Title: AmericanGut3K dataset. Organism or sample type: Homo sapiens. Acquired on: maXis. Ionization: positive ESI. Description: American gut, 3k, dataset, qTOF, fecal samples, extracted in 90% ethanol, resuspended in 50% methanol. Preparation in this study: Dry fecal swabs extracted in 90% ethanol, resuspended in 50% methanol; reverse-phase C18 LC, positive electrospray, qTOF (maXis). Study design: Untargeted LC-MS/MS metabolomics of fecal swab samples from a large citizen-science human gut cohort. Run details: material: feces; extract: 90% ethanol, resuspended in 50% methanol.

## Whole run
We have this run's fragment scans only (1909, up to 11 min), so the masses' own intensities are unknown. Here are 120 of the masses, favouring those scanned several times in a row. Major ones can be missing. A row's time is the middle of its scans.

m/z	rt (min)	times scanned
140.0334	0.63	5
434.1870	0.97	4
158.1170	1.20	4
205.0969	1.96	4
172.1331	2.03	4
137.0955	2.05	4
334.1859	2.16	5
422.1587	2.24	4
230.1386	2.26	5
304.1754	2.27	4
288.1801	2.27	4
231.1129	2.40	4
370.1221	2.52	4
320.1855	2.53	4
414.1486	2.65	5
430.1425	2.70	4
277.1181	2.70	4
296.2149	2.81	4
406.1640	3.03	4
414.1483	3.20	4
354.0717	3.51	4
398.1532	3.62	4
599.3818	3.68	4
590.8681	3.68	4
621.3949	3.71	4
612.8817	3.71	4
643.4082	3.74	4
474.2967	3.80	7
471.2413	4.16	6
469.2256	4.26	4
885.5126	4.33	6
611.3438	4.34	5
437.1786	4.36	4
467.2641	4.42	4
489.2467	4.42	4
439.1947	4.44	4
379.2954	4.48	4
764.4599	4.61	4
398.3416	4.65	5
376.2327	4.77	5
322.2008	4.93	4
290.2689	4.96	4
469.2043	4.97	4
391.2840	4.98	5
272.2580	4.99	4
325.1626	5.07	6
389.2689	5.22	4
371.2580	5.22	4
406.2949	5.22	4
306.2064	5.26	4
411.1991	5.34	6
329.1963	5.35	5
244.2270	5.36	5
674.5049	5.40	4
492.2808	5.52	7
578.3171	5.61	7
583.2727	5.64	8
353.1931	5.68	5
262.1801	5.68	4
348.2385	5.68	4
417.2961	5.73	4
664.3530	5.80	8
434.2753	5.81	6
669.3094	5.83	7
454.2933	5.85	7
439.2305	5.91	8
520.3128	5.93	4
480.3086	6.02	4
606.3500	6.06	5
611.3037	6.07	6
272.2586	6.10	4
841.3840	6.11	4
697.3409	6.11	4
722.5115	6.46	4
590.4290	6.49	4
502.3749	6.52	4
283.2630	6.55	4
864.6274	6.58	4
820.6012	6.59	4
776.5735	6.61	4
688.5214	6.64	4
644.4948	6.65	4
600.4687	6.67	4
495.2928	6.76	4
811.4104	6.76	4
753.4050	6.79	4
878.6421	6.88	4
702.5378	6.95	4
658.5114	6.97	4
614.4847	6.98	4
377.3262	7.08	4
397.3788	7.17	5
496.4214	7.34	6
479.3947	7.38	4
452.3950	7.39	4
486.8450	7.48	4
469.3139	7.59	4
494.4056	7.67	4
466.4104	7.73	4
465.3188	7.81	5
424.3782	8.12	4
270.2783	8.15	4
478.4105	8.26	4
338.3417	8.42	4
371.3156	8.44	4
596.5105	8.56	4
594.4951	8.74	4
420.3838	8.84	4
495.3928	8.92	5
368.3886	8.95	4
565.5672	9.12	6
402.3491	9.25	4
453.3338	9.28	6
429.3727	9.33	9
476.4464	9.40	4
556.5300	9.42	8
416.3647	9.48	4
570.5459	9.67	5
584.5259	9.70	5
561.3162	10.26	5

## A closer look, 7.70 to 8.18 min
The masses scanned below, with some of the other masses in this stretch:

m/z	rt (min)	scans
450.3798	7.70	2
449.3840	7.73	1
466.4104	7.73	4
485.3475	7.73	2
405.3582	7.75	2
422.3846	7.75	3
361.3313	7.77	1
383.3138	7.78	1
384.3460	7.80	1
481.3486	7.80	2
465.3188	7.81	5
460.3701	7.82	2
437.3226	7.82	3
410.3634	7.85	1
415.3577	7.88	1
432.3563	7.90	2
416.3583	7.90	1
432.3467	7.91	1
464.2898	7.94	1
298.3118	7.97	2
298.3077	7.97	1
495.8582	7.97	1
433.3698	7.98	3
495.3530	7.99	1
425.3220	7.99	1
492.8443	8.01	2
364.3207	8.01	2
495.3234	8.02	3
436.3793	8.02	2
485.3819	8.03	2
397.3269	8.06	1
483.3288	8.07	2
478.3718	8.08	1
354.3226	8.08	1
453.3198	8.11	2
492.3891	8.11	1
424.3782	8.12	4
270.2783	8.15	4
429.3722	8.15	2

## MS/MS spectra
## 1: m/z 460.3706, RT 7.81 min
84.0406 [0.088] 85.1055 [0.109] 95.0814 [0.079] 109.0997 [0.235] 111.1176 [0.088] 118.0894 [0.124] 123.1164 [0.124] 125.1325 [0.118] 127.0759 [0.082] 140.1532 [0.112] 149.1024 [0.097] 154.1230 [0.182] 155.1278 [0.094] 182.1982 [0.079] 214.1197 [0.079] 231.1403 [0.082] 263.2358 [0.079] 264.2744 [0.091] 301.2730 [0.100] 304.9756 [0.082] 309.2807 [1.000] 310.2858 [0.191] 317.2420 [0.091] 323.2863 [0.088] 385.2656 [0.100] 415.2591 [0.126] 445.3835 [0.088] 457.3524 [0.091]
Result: Ion formula probably C26H51O6+. What was isolated is the M+1 isotope of that ion.

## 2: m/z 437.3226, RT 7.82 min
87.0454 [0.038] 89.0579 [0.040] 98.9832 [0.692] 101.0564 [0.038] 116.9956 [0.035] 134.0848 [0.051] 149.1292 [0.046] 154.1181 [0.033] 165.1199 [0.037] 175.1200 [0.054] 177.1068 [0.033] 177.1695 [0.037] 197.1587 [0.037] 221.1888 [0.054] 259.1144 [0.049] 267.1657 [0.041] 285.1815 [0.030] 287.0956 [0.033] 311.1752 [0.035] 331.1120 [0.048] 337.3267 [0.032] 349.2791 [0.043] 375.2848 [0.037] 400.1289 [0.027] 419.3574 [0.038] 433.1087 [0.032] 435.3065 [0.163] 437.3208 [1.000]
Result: Ion formula probably C24H46NaO5+. This ion alone may not settle the call. Confidence 0.68.

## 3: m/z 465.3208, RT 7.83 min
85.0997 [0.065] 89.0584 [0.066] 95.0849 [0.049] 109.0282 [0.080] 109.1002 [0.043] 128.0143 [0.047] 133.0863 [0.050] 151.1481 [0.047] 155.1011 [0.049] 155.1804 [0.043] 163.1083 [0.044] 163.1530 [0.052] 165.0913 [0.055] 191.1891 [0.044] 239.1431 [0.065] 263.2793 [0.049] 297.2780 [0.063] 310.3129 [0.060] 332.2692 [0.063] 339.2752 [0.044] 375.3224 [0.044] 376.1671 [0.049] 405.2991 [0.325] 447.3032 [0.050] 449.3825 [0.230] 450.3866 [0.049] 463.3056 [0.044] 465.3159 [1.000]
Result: Neutral losses: C2H4O2 to 405.2991. By mass alone: 151.1481 C11H19+, 133.0863 C6H13O3+, 109.1002 C8H13+, 95.0849 C7H11+.

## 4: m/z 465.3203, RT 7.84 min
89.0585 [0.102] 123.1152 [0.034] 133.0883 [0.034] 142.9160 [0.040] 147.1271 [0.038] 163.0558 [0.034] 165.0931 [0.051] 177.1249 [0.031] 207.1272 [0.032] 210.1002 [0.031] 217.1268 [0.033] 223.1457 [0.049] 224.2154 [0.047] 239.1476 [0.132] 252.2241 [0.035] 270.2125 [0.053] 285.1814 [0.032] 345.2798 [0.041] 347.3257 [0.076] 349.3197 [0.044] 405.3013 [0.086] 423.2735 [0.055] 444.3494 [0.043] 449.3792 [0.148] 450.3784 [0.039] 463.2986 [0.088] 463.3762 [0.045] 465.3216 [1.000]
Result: Neutral losses: C3H6 to 423.2735. By mass alone: 89.0585 C4H9O2+.

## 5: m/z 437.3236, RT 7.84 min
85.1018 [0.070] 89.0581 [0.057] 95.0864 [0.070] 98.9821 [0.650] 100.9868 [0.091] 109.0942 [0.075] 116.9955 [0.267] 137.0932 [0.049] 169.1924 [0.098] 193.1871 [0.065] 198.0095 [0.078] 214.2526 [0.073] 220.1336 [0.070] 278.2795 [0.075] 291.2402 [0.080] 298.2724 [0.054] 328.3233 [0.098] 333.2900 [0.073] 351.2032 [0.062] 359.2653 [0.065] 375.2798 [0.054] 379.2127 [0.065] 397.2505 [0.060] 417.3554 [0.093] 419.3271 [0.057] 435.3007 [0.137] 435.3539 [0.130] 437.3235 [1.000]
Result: Ion formula probably C24H46NaO5+. This ion alone may not settle the call.

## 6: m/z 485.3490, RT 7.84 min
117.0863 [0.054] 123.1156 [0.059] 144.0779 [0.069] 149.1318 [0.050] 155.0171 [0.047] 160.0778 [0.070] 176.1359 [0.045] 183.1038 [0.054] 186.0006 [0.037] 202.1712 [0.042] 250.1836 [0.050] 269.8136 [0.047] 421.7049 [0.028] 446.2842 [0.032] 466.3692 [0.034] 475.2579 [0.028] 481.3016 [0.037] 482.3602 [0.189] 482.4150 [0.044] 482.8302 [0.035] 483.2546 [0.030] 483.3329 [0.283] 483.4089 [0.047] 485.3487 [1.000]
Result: Ion formula probably C27H49O7+. A better scan would help confirm this.

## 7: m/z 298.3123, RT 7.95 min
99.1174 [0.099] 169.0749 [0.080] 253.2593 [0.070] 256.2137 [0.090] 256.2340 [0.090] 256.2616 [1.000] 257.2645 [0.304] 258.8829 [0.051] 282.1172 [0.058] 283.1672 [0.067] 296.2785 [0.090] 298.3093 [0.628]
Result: Likely formula C19H39NO ([M+H]+, ion C19H40NO+). A better scan would help confirm this. Confidence 0.83.
Possible structures for C19H39NO [M+H]+ (probability): 0.12 Hexadecanoic acid propylamide, CCCCCCCCCCCCCCCC(=O)NCCC | 0.08 Palmitoylisopropylamide, CCCCCCCCCCCCCCCC(=O)NC(C)C | 0.80 none of these

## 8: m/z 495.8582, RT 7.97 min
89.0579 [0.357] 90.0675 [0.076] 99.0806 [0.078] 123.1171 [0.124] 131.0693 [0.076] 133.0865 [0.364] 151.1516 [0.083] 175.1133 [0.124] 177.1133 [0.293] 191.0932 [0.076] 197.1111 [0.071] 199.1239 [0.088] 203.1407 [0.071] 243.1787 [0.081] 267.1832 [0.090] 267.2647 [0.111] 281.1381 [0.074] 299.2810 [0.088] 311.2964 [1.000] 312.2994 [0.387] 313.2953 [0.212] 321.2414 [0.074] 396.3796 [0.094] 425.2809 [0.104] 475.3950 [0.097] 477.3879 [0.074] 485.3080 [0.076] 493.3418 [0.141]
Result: By mass alone: 133.0865 C6H13O3+, 123.1171 C9H15+, 99.0806 C6H11O+.

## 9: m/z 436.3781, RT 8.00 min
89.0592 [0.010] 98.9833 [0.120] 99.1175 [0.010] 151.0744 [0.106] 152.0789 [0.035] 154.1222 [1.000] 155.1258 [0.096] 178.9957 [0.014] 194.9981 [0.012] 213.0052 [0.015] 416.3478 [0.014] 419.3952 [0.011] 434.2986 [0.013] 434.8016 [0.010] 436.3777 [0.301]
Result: Likely formula C27H49NO3 ([M+H]+, ion C27H50NO3+). Confidence 0.96.

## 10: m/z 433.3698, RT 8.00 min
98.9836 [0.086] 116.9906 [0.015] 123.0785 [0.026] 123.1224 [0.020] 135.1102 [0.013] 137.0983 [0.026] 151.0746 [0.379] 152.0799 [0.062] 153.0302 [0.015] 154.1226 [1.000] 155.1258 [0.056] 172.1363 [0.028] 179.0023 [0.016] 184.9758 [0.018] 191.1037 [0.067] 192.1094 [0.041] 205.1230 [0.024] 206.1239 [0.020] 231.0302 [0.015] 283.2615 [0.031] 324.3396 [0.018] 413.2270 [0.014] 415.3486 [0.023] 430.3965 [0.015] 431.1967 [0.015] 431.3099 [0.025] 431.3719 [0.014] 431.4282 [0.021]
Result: Ion formula probably C28H49O3+. A better scan would help confirm this. Some main peaks are unassigned, so the spectrum may be mixed.

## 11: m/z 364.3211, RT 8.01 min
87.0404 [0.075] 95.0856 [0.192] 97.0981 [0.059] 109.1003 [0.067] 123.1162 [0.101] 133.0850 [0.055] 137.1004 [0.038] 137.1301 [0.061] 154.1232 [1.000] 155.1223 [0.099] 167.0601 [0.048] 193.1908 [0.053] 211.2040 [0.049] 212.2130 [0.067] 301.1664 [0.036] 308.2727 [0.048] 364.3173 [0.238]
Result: Fragment formulas: 154.1232 C9H16NO+, 123.1162 C9H15+, 109.1003 C8H13+, 95.0856 C7H11+. Ion formula C23H42NO2+; adduct and structure open. Confidence 0.96.

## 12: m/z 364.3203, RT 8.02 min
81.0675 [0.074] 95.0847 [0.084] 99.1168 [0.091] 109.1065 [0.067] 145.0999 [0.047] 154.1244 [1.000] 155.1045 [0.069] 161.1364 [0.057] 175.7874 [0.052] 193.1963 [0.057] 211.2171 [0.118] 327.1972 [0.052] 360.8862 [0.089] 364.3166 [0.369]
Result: Ion formula C23H42NO2+; adduct and structure open. A better scan would help confirm this. Some main peaks are unassigned, so the spectrum may be mixed.

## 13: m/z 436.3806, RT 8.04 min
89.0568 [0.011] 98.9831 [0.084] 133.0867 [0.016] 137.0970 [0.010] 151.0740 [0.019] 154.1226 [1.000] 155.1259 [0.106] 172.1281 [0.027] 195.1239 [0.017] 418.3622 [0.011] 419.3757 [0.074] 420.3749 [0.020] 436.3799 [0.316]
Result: Likely formula C27H49NO3 ([M+H]+, ion C27H50NO3+). Confidence 0.98.

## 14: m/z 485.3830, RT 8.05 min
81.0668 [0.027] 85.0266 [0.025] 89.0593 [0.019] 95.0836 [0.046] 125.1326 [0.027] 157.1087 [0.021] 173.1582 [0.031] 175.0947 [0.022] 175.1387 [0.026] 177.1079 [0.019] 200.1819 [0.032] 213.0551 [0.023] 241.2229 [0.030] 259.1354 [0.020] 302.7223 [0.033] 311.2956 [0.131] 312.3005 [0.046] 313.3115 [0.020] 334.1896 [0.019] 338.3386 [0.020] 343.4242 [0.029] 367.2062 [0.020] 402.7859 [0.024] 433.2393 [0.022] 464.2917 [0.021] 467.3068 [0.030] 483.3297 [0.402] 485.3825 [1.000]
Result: Ion formula probably C28H53O6+. A better scan would help confirm this.

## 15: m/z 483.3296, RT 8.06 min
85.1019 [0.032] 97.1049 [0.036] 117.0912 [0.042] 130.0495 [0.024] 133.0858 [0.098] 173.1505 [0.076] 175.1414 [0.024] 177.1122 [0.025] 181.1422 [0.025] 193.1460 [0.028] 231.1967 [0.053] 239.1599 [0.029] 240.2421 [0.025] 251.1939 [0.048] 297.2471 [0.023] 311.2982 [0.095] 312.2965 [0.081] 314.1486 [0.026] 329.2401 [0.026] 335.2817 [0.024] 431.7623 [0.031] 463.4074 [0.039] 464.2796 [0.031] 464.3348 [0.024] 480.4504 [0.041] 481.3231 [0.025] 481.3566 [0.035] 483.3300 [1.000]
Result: Ion formula probably C25H48NaO7+. This ion alone may not settle the call.

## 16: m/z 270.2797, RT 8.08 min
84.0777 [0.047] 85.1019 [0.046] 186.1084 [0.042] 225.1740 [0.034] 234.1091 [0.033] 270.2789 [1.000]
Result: Ion formula C17H36NO+; adduct and structure open.

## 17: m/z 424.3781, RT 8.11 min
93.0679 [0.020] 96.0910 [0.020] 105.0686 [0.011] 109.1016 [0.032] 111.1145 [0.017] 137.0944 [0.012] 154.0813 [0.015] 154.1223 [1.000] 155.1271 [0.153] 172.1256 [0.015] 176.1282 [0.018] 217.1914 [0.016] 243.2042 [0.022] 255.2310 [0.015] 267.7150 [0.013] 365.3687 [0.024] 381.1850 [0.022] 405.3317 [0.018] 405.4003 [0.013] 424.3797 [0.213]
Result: Ion formula probably C26H50NO3+. A better scan would help confirm this. Confidence 0.88.

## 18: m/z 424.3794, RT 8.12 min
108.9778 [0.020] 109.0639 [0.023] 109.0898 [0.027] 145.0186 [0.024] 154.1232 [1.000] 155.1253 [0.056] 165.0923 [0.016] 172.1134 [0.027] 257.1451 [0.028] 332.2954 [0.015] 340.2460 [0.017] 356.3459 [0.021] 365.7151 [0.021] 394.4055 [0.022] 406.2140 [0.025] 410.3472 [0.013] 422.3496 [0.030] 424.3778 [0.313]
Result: Ion formula probably C26H50NO3+. A better scan would help confirm this. Confidence 0.88.

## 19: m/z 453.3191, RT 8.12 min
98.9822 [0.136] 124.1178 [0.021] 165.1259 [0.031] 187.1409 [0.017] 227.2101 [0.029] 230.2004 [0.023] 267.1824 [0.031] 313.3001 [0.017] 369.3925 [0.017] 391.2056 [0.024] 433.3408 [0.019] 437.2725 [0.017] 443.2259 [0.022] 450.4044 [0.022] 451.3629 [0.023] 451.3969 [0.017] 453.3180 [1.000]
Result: Ion formula probably C24H46NaO6+. A better scan would help confirm this.

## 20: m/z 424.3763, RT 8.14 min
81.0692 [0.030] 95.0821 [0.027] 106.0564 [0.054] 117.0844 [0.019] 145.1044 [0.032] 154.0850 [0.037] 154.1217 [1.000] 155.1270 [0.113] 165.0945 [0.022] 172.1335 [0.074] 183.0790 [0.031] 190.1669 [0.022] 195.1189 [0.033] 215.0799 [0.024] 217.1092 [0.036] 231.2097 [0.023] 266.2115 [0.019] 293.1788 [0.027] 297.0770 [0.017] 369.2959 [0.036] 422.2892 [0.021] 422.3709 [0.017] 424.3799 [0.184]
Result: Ion formula probably C26H50NO3+. A better scan would help confirm this. Confidence 0.85.

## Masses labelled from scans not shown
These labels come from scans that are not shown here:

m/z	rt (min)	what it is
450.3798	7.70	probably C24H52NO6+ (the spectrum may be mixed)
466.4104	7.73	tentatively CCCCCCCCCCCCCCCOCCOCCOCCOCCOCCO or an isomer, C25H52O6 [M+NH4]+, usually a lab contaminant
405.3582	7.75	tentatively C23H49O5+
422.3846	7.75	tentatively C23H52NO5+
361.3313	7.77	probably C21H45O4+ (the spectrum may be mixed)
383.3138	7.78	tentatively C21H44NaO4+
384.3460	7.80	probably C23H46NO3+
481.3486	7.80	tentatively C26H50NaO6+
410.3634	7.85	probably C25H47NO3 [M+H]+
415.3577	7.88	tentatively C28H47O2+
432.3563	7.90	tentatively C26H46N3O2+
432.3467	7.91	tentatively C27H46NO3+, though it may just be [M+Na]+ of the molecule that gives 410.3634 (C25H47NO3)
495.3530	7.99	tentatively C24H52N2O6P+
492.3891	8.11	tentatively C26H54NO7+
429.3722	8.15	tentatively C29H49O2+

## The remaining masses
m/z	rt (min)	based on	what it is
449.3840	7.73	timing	probably [M+H]+ of the molecule that gives 466.4104 (tentatively CCCCCCCCCCCCCCCOCCOCCOCCOCCOCCO or an isomer), usually a lab contaminant
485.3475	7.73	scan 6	tentatively C27H49O7+
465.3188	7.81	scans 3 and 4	unassigned
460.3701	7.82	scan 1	perhaps an isotope peak of C26H51O6+
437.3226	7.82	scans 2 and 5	tentatively C24H46NaO5+
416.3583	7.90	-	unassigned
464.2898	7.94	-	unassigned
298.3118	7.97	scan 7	probably C19H39NO [M+H]+
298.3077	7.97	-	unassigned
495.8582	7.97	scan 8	unassigned
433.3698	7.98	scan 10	tentatively C28H49O3+ (the spectrum may be mixed)
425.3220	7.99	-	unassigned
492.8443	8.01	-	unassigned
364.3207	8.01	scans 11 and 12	C23H42NO2+
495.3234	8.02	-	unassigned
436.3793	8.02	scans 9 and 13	probably C27H49NO3 [M+H]+
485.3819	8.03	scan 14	tentatively C28H53O6+
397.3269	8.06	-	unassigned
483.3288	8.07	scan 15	tentatively C25H48NaO7+
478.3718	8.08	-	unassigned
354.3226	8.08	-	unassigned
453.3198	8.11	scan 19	tentatively C24H46NaO6+
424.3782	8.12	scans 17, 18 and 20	tentatively C26H50NO3+
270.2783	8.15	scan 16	probably C17H36NO+

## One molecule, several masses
- At 7.73 min, 2 masses probably come from one molecule, tentatively CCCCCCCCCCCCCCCOCCOCCOCCOCCOCCO or an isomer (C25H52O6), usually a lab contaminant: 466.4104 [M+NH4]+ and 449.3840 [M+H]+.